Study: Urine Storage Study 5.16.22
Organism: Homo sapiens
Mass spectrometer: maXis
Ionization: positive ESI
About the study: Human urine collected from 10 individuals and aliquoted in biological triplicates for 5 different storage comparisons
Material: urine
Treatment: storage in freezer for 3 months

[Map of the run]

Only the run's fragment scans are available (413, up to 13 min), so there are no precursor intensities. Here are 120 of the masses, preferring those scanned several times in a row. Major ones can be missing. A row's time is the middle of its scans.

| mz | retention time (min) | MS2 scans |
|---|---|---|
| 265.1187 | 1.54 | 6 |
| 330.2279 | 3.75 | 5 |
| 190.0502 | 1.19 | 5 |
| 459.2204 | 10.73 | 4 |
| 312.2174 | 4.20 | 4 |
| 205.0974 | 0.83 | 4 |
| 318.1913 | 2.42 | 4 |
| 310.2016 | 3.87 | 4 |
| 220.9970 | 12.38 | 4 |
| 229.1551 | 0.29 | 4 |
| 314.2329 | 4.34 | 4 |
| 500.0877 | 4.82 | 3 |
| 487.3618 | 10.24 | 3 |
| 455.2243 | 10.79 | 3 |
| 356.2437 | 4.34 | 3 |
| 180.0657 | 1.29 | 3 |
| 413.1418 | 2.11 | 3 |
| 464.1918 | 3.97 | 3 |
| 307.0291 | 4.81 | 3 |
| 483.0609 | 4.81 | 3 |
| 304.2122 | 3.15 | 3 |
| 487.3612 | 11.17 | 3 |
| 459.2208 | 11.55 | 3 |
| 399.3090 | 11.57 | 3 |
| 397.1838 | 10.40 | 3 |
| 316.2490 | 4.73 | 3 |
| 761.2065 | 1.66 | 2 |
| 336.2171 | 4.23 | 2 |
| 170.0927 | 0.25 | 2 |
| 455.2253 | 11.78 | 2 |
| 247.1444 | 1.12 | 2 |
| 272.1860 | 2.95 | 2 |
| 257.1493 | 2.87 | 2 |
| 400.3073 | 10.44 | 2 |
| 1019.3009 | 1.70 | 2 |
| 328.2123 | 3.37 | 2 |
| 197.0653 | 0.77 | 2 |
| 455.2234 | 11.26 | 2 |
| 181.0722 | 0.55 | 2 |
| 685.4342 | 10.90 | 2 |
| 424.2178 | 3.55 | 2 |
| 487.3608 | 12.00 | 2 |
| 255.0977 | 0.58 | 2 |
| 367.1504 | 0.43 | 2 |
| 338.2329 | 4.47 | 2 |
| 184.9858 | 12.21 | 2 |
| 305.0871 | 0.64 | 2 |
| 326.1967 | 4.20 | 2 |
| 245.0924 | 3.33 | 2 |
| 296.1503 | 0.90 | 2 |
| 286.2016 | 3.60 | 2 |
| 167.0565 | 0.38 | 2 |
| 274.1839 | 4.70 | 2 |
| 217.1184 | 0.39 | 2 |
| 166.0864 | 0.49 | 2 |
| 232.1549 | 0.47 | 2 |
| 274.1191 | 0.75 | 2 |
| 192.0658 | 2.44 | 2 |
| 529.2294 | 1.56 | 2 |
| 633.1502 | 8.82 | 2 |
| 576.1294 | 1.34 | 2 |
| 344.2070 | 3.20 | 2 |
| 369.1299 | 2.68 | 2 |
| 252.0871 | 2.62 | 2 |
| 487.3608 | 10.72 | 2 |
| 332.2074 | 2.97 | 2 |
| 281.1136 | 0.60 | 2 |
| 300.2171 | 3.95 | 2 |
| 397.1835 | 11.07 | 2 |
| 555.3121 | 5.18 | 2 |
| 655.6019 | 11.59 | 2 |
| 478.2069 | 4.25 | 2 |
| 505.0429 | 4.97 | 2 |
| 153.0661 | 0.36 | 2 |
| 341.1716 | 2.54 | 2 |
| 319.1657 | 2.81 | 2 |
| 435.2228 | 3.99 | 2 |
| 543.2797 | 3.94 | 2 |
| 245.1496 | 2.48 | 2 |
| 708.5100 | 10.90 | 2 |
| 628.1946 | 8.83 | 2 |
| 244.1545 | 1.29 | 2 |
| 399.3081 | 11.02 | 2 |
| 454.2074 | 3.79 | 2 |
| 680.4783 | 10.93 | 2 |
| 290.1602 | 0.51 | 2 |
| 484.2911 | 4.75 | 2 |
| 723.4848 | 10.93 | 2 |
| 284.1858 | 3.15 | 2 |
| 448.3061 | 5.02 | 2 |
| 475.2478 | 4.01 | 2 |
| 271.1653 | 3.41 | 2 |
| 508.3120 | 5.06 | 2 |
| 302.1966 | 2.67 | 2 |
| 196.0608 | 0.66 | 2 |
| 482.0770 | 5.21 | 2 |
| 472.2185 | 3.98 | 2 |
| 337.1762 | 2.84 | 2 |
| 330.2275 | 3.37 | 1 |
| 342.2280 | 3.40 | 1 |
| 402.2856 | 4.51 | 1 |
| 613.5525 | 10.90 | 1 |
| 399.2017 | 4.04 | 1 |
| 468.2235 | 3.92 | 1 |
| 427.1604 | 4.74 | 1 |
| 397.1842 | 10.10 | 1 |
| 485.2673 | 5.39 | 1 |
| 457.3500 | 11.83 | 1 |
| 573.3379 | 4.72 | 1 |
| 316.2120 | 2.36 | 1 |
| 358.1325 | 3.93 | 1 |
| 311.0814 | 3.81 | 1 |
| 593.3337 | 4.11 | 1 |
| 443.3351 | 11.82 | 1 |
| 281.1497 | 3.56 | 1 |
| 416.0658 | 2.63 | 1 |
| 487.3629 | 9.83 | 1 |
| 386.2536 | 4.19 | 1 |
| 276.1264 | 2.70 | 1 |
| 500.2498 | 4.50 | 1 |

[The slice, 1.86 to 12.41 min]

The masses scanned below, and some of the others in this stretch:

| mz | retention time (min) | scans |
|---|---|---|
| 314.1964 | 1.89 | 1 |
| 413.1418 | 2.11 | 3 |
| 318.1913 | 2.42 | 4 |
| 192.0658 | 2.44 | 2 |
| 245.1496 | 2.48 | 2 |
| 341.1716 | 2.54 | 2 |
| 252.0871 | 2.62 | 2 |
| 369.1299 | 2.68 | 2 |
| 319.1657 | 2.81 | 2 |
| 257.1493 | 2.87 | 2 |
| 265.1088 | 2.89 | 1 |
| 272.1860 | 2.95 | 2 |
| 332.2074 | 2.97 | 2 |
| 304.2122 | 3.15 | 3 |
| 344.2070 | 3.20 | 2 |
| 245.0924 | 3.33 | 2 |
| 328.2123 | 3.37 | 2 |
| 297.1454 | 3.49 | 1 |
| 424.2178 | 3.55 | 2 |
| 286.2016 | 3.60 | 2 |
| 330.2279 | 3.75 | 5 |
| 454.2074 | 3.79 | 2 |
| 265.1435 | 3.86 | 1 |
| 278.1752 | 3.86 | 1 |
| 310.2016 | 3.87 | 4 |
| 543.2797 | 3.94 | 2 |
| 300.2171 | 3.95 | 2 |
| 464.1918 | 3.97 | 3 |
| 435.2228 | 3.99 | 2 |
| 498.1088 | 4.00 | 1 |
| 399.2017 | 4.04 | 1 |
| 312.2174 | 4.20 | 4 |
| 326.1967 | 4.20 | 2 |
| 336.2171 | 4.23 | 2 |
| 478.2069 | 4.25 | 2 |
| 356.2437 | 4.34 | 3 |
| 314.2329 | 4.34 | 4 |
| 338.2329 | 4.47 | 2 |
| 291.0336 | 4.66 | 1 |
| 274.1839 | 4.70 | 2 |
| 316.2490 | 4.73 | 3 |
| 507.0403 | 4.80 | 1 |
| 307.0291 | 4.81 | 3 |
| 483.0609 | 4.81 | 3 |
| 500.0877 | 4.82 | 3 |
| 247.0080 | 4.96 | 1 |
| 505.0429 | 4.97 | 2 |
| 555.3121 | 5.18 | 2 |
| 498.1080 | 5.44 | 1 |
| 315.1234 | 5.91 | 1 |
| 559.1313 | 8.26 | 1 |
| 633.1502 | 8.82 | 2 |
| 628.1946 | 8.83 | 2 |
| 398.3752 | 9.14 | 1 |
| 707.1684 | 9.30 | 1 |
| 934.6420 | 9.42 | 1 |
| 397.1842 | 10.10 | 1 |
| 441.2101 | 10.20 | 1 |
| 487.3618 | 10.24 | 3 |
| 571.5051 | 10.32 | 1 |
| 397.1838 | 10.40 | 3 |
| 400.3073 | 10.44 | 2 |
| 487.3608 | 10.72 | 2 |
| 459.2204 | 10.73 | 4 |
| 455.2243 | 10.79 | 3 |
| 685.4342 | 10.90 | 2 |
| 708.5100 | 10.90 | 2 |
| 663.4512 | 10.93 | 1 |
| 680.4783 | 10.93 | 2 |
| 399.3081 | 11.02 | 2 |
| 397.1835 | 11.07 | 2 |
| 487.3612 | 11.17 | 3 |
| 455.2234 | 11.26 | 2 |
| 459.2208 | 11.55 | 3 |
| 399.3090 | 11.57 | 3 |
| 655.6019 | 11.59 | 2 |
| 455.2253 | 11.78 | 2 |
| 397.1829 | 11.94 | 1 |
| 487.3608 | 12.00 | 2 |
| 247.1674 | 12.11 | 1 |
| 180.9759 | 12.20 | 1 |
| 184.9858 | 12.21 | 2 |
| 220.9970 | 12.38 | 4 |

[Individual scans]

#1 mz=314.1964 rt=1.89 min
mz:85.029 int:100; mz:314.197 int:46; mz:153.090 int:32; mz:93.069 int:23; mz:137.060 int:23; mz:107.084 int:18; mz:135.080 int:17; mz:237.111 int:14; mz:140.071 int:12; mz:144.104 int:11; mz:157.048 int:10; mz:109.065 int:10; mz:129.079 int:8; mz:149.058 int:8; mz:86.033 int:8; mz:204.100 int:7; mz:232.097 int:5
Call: Likely formula C16H27NO5 ([M+H]+, ion C16H28NO5+). Likely class: Fatty Acyls.

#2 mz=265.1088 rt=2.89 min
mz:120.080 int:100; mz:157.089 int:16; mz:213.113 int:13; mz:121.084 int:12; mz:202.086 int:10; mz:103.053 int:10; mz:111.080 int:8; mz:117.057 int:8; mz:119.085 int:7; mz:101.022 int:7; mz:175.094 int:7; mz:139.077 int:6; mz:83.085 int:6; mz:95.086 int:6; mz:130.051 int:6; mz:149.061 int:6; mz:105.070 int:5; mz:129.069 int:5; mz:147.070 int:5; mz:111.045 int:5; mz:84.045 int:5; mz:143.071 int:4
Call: Small ions: 119.085 C9H11+, 111.080 C7H11O+, 105.070 C8H9+, 83.085 C6H11+.

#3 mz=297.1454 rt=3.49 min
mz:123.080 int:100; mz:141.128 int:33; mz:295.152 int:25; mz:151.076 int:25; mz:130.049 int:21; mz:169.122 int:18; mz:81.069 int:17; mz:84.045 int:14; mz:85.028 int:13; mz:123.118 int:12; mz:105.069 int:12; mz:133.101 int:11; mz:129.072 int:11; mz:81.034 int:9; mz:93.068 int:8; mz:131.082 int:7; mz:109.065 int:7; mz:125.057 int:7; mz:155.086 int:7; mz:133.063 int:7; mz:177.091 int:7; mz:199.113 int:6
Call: Candidate ion formulas, none certain: C14H21N2O5+, score 0.14. Small ions: 151.076 C9H11O2+, 141.128 C9H17O+, 130.049 C5H8NO3+, 85.028 C4H5O2+, 81.069 C6H9+.

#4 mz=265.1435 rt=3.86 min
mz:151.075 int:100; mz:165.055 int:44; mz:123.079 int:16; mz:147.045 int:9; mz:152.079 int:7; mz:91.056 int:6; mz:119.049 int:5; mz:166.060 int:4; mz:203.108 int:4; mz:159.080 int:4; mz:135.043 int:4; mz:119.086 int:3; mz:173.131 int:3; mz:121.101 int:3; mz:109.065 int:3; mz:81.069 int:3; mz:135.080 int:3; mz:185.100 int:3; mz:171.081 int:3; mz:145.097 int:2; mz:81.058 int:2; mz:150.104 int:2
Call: [M+H]+ of C15H20O4; best candidate, uncertain: Gamma-CEHC, Cc1c(O)cc2c(c1C)OC(C)(CCC(=O)O)CC2.
Ranked candidates for C15H20O4 [M+H]+:
Gamma-CEHC, Cc1c(O)cc2c(c1C)OC(C)(CCC(=O)O)CC2 (0.51)
Cc1cc(O)c(C)c2c1OC(C)(CCC(=O)O)CC2 (0.08)
Cc1cc2c(c(C)c1O)CCC(C)(C(C)C(=O)O)O2 (0.03)
COC(=O)CC1(C)CCc2c(OC)cc(C)cc2O1 (0.03)
other (0.35)

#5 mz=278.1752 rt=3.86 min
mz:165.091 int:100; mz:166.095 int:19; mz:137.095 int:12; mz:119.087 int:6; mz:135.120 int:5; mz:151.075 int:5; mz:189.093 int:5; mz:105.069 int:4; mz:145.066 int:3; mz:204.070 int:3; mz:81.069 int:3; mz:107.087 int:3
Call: Best ion formula, uncertain: C16H24NO3+. The call may need more than this one scan.

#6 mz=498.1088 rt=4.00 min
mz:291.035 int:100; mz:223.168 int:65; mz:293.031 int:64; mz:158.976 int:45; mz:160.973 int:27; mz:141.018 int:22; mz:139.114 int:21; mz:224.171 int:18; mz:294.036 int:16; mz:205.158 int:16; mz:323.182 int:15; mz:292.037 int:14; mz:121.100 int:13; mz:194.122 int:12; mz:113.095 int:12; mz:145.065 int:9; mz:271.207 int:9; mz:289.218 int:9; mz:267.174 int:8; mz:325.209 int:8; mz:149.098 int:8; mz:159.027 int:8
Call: Small ions: 141.018 C6H5O4+.

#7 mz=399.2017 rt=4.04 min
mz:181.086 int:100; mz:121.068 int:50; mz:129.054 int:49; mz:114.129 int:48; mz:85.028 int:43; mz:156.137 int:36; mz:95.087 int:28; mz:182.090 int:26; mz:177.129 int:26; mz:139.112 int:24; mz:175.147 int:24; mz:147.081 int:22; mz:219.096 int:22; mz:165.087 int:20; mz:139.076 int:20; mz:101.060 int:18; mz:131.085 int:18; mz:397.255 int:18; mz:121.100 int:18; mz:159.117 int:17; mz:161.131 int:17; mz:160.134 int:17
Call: Best ion formula, uncertain: C20H31O8+.

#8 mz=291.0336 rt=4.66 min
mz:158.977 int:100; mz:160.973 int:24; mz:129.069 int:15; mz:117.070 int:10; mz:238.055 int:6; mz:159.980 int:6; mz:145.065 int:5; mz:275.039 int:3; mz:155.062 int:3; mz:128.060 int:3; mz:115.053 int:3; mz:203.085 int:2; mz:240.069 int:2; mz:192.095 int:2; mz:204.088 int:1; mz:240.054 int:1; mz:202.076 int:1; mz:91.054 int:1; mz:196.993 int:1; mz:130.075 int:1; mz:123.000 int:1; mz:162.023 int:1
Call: Candidate ion formulas, none certain: C16H13Cl2O+, score 0.63; C15H13ClO2P+, score 0.37. The first would be C16H12Cl2O as [M+H]+. Small ions: 129.069 C10H9+, 117.070 C9H9+.

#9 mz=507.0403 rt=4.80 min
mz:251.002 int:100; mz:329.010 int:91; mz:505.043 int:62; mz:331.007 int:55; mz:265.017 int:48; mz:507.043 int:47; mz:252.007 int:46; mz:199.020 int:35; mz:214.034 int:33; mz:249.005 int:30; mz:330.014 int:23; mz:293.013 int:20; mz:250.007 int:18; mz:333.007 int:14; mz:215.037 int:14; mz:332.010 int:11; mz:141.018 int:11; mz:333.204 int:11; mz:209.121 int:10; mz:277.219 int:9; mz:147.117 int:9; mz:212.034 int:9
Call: Losses from the precursor: C6H8O6 to 331.007. Small ions: 147.117 C11H15+.

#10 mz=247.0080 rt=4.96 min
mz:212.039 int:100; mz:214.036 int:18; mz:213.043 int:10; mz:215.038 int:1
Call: Best ion formula, uncertain: C14H9Cl2+.

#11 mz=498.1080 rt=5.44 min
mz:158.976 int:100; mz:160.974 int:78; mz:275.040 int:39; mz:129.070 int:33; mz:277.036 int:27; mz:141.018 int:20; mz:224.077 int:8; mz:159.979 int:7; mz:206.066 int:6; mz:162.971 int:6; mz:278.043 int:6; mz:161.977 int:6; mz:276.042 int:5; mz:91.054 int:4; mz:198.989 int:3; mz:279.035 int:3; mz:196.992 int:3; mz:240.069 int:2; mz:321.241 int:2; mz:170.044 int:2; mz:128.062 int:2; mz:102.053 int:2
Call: Assigned product ions: 275.040 C16H13Cl2+, 224.077 C7H14NO7+, 206.066 C7H12NO6+, 158.976 C7H5Cl2+, 141.018 C6H5O4+, 129.070 C10H9+. Best ion formula, uncertain: C23H26Cl2NO7+.
Ranked candidates for C23H25Cl2NO7 [M+H]+:
CN(OC1OC(C(=O)O)C(O)C(O)C1O)C1CCC(c2ccc(Cl)c(Cl)c2)c2ccccc21 (0.09)
CON(C1CCC(c2ccc(Cl)c(Cl)c2)c2ccccc21)C1OC(C(=O)O)C(O)C(O)C1O (in silico) (0.07)
other (0.84)

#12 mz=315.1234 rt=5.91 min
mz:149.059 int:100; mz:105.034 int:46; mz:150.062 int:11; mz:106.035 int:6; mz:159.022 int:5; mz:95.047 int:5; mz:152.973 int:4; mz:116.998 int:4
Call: Likely Diethylene glycol dibenzoate, O=C(OCCOCCOC(=O)c1ccccc1)c1ccccc1 (C18H18O5, [M+H]+).
Ranked candidates for C18H18O5 [M+H]+:
Diethylene glycol dibenzoate, O=C(OCCOCCOC(=O)c1ccccc1)c1ccccc1 (0.83)
other (0.17)

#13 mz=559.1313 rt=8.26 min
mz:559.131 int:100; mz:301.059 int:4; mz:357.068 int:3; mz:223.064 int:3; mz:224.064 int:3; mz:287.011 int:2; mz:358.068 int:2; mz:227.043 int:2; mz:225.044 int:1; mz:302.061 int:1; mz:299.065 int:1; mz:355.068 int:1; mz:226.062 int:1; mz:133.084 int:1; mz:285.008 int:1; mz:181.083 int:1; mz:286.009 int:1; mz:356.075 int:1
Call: Likely formula C25H26N4O7S2 ([M+H]+, ion C25H27N4O7S2+). This scan alone may not settle the call.
Ranked candidates for C25H26N4O7S2 [M+H]+:
COc1cccc(C=NNC(=O)C2CN(S(=O)(=O)c3ccccc3)CCN2S(=O)(=O)c2ccccc2)c1O (0.34)
COc1cc(C=NNC(=O)C2CN(S(=O)(=O)c3ccccc3)CCN2S(=O)(=O)c2ccccc2)ccc1O (0.05)
other (0.61)

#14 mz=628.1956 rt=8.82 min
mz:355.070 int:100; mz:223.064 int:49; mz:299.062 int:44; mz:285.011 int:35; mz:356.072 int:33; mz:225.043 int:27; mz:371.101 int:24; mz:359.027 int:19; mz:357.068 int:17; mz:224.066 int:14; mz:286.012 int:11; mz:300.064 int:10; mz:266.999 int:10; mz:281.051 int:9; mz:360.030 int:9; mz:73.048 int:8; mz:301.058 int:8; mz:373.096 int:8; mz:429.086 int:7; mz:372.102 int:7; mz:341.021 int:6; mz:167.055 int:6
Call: Likely siloxane background ion.

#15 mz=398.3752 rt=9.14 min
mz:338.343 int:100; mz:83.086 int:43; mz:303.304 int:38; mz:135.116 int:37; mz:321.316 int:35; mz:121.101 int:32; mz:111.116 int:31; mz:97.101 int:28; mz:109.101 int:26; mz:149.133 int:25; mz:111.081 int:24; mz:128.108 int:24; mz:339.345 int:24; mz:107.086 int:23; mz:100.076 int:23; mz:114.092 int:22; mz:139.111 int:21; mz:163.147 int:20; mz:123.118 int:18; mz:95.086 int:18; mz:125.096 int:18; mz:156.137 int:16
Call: Candidate ion formulas, none certain: C23H48N3O2+, score 0.12. Small ions: 121.101 C9H13+, 111.116 C8H15+, 109.101 C8H13+, 97.101 C7H13+, 83.086 C6H11+.

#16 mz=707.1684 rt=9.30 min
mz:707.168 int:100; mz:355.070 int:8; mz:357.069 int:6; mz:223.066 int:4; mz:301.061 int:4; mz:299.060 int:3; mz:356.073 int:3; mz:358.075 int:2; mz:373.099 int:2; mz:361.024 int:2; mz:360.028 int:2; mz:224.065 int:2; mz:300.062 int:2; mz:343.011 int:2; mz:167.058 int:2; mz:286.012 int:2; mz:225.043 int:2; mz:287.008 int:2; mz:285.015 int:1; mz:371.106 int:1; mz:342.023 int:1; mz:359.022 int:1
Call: Likely siloxane background ion. This scan alone may not settle the call.

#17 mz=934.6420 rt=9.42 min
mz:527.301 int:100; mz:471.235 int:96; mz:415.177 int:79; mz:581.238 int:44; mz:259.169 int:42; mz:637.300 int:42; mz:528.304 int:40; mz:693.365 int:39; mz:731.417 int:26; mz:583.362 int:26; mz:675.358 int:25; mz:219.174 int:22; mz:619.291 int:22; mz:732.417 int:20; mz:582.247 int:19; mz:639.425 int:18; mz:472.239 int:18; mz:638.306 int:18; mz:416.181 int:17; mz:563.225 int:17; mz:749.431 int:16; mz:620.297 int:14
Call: [M+NH4]+ of C56H84O10; best candidate, uncertain: CC(C)(C)c1cc(CCC(=O)OCC(CO)(COC(=O)CCc2cc(C(C)(C)C)c(O)c(C(C)(C)C)c2)COC(=O)CCc2cc(C(C)(C)C)c(O)c(C(C)(C)C)c2)cc(C(C)(C)C)c1O. This scan alone may not settle the call.
Ranked candidates for C56H84O10 [M+NH4]+:
CC(C)(C)c1cc(CCC(=O)OCC(CO)(COC(=O)CCc2cc(C(C)(C)C)c(O)c(C(C)(C)C)c2)COC(=O)CCc2cc(C(C)(C)C)c(O)c(C(C)(C)C)c2)cc(C(C)(C)C)c1O (0.64)
other (0.36)

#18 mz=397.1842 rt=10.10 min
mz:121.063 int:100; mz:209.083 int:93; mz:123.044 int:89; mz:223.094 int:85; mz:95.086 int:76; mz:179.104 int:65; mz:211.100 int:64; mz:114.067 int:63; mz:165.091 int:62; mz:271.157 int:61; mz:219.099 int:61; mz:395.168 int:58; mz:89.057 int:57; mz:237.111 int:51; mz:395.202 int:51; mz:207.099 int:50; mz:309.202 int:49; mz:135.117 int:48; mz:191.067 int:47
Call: Likely formula C18H30O8 ([M+Na]+, ion C18H30NaO8+). This scan alone may not settle the call.

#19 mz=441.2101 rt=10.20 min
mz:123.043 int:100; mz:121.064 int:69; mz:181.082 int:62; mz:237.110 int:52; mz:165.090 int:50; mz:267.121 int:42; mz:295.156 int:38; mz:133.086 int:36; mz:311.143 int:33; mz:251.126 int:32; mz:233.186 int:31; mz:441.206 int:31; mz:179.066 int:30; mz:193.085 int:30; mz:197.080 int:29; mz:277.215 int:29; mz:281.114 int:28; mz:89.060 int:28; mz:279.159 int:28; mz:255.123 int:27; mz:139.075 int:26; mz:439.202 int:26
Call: Small ions: 133.086 C6H13O3+, 89.060 C4H9O2+.

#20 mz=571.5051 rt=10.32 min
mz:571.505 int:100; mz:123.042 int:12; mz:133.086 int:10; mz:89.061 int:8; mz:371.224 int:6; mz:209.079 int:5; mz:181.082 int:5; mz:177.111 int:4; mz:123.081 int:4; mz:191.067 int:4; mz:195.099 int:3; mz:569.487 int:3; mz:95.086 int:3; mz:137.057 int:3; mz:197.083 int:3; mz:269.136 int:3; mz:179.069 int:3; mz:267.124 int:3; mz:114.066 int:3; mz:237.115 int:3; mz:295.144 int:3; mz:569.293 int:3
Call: Small ions: 133.086 C6H13O3+, 123.081 C8H11O+, 114.066 C4H8N3O+.

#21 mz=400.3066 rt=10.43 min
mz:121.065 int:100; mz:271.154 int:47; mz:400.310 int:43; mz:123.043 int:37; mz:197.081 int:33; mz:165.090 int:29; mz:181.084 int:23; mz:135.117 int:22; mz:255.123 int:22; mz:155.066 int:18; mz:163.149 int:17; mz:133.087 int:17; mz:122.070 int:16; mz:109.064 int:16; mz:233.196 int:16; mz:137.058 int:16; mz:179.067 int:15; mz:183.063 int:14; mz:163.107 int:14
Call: Best ion formula, uncertain: C22H42NO5+. This scan alone may not settle the call.

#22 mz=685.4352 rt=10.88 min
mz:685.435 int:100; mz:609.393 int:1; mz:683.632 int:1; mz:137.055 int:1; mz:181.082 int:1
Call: Best ion formula, uncertain: C42H63NaO4P+. This ion alone may not settle the call.

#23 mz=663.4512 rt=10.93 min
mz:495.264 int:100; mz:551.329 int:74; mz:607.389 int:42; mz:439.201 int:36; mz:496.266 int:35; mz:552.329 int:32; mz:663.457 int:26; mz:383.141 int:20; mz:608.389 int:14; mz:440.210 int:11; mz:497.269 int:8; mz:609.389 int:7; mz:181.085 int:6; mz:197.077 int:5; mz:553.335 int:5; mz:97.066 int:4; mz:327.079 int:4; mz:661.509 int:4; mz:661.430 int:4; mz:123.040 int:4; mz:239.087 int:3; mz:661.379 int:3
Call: C42H63O4P, seen as [M+H]+. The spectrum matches Tris(2,4-di-tert-butylphenyl)phosphate, CC(C)(C)c1ccc(OP(=O)(Oc2ccc(C(C)(C)C)cc2C(C)(C)C)Oc2ccc(C(C)(C)C)cc2C(C)(C)C)c(C(C)(C)C)c1 (MSI level 2). Regioisomers cannot be ruled out by MS2. (Organic acids and derivatives / Organic phosphoric acids and derivatives)

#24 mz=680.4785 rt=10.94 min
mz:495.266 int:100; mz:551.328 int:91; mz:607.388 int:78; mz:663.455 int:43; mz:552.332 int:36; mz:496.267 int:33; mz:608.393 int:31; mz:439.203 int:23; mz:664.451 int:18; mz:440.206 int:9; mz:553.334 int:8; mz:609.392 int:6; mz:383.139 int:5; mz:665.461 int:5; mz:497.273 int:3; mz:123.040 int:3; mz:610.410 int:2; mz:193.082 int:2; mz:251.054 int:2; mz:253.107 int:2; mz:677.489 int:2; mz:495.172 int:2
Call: Elutes with scan 23, and together they fit one molecule, C42H63O4P, as [M+H]+ there and [M+NH4]+ here. Likely Tris(2,4-di-tert-butylphenyl)phosphate, CC(C)(C)c1ccc(OP(=O)(Oc2ccc(C(C)(C)C)cc2C(C)(C)C)Oc2ccc(C(C)(C)C)cc2C(C)(C)C)c(C(C)(C)C)c1 (C42H63O4P, [M+NH4]+). Likely class: Organic phosphoric acids and derivatives.
Ranked candidates for C42H63O4P [M+NH4]+:
Tris(2,4-di-tert-butylphenyl)phosphate, CC(C)(C)c1ccc(OP(=O)(Oc2ccc(C(C)(C)C)cc2C(C)(C)C)Oc2ccc(C(C)(C)C)cc2C(C)(C)C)c(C(C)(C)C)c1 (0.84)
other (0.16)

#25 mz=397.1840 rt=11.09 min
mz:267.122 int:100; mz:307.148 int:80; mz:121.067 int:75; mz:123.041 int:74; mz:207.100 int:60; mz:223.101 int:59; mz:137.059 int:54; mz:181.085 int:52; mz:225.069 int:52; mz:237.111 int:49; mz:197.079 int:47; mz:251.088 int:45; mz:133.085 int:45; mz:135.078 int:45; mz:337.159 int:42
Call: Best ion formula, uncertain: C18H30NaO8+. This scan alone may not settle the call.

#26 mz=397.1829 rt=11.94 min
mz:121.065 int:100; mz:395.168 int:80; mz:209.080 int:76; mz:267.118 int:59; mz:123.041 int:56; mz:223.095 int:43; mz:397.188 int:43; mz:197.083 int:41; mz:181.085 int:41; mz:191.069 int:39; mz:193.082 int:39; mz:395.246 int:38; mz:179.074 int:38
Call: Best ion formula, uncertain: C18H30NaO8+. This scan alone may not settle the call.

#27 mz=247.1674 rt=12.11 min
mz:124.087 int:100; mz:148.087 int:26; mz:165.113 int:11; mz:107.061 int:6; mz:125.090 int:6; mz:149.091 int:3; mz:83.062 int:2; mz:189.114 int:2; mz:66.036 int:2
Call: Peaks explained: 165.113 C8H13N4+, 148.087 C8H10N3+, 124.087 C6H10N3+. Best ion formula, uncertain: C12H19N6+.

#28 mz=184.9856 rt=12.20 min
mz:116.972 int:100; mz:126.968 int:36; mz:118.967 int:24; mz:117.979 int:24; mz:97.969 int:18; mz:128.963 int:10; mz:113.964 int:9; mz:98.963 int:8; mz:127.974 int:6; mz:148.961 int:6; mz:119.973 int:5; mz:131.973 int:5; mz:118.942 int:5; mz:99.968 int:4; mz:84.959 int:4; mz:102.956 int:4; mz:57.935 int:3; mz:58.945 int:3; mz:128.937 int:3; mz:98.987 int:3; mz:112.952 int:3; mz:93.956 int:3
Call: Likely inorganic or metal-containing ion.

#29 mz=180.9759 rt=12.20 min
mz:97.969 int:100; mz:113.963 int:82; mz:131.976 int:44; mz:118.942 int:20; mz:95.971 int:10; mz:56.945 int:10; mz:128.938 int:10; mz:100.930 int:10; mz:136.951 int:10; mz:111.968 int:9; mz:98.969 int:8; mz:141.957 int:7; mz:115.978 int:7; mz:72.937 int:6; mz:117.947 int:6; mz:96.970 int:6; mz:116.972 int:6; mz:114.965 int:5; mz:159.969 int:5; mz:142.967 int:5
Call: Likely inorganic or metal-containing ion.

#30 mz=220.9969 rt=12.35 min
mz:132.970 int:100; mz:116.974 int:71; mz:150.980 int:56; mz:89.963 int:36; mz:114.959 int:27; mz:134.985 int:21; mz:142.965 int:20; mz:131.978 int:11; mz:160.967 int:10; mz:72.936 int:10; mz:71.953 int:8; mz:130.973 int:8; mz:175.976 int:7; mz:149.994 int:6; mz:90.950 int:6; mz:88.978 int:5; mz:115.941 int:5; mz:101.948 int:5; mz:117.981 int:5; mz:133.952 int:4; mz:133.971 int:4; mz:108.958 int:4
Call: Likely inorganic or metal-containing ion.

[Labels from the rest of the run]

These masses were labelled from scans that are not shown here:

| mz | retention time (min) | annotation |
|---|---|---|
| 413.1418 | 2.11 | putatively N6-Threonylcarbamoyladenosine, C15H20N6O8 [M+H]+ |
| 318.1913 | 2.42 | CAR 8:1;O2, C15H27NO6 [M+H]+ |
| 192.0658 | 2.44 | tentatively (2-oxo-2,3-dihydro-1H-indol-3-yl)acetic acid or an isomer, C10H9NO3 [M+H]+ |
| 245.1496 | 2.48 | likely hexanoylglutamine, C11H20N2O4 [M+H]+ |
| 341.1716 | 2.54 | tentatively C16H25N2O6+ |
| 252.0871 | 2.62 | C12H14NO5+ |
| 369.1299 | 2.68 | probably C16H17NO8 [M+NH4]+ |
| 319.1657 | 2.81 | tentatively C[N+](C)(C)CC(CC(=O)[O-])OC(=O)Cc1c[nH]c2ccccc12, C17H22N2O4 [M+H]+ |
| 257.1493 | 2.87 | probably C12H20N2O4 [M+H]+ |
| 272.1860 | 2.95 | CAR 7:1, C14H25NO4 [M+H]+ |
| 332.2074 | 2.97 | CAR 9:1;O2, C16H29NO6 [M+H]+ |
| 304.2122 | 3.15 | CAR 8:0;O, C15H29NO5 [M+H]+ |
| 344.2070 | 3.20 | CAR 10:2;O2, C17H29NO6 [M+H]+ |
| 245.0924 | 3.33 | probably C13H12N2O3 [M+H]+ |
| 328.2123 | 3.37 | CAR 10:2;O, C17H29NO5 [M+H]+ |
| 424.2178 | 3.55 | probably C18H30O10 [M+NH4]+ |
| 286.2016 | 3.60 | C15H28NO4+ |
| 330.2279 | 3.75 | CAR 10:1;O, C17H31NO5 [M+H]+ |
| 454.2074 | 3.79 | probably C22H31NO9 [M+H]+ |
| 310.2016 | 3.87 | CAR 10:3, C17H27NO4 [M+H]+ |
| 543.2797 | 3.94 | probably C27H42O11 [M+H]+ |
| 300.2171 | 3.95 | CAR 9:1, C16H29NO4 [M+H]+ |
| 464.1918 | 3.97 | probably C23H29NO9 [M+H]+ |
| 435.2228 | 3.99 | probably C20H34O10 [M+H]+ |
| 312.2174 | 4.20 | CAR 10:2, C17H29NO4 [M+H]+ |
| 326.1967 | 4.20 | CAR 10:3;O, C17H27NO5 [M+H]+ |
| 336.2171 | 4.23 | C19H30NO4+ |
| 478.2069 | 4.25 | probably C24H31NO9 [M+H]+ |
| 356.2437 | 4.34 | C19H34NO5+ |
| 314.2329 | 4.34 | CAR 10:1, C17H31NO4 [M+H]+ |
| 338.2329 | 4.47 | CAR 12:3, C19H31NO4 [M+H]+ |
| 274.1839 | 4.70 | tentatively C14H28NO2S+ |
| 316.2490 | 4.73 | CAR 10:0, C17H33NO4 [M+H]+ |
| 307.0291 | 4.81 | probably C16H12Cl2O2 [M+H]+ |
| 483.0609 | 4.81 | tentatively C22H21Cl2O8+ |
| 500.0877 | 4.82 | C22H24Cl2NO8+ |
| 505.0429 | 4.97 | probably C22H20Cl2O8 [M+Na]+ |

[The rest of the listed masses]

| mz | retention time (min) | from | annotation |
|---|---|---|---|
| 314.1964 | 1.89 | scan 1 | probably C16H27NO5 [M+H]+ |
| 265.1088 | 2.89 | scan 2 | not assigned |
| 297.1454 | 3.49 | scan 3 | not assigned |
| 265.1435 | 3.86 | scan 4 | tentatively Gamma-CEHC, C15H20O4 [M+H]+ |
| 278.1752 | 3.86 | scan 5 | tentatively C16H24NO3+ |
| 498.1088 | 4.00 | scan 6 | not assigned |
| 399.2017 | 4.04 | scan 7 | tentatively C20H31O8+ |
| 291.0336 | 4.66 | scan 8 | not assigned |
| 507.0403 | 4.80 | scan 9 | not assigned |
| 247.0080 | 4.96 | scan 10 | tentatively C14H9Cl2+ |
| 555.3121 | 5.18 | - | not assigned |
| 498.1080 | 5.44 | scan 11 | tentatively C23H26Cl2NO7+ |
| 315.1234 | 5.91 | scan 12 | likely Diethylene glycol dibenzoate, C18H18O5 [M+H]+, usually a lab contaminant |
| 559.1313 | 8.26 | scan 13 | probably C25H26N4O7S2 [M+H]+ |
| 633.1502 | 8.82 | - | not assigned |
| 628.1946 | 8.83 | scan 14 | probably a siloxane background ion |
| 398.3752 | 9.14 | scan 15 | not assigned |
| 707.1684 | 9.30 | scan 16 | probably a siloxane background ion |
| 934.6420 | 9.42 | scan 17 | tentatively CC(C)(C)c1cc(CCC(=O)OCC(CO)(COC(=O)CCc2cc(C(C)(C)C)c(O)c(C(C)(C)C)c2)COC(=O)CCc2cc(C(C)(C)C)c(O)c(C(C)(C)C)c2)cc(C(C)(C)C)c1O, C56H84O10 [M+NH4]+, usually a lab contaminant |
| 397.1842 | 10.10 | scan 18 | probably C18H30O8 [M+Na]+ |
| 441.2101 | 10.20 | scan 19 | not assigned |
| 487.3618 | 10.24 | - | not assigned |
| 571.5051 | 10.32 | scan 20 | not assigned |
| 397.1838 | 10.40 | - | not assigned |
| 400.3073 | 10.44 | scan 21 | tentatively C22H42NO5+ |
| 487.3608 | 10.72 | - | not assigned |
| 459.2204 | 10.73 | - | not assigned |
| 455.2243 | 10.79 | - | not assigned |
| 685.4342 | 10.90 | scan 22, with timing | probably [M+Na]+ of the molecule that gives 663.4512 (putatively Tris(2,4-di-tert-butylphenyl)phosphate), usually a lab contaminant |
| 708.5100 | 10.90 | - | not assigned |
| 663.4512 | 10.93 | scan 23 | putatively Tris(2,4-di-tert-butylphenyl)phosphate, C42H63O4P [M+H]+, usually a lab contaminant |
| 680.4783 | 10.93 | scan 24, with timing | probably [M+NH4]+ of the molecule that gives 663.4512 (putatively Tris(2,4-di-tert-butylphenyl)phosphate), usually a lab contaminant |
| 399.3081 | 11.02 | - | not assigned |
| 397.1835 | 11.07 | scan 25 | tentatively C18H30NaO8+ |
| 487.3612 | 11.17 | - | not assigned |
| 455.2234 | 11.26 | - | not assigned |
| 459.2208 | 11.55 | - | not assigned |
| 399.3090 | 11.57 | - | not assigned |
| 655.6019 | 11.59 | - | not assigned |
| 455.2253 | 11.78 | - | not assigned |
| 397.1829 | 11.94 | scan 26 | tentatively C18H30NaO8+ |
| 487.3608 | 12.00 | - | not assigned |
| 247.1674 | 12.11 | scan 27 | tentatively C12H19N6+ |
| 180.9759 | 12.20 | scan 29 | probably an inorganic or metal-containing ion |
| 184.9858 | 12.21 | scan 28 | probably an inorganic or metal-containing ion |
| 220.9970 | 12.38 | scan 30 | probably an inorganic or metal-containing ion |

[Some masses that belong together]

- At 10.93 min, 3 masses probably come from one molecule, putatively Tris(2,4-di-tert-butylphenyl)phosphate (C42H63O4P), usually a lab contaminant: 663.4512 [M+H]+, 685.4342 [M+Na]+ and 680.4783 [M+NH4]+.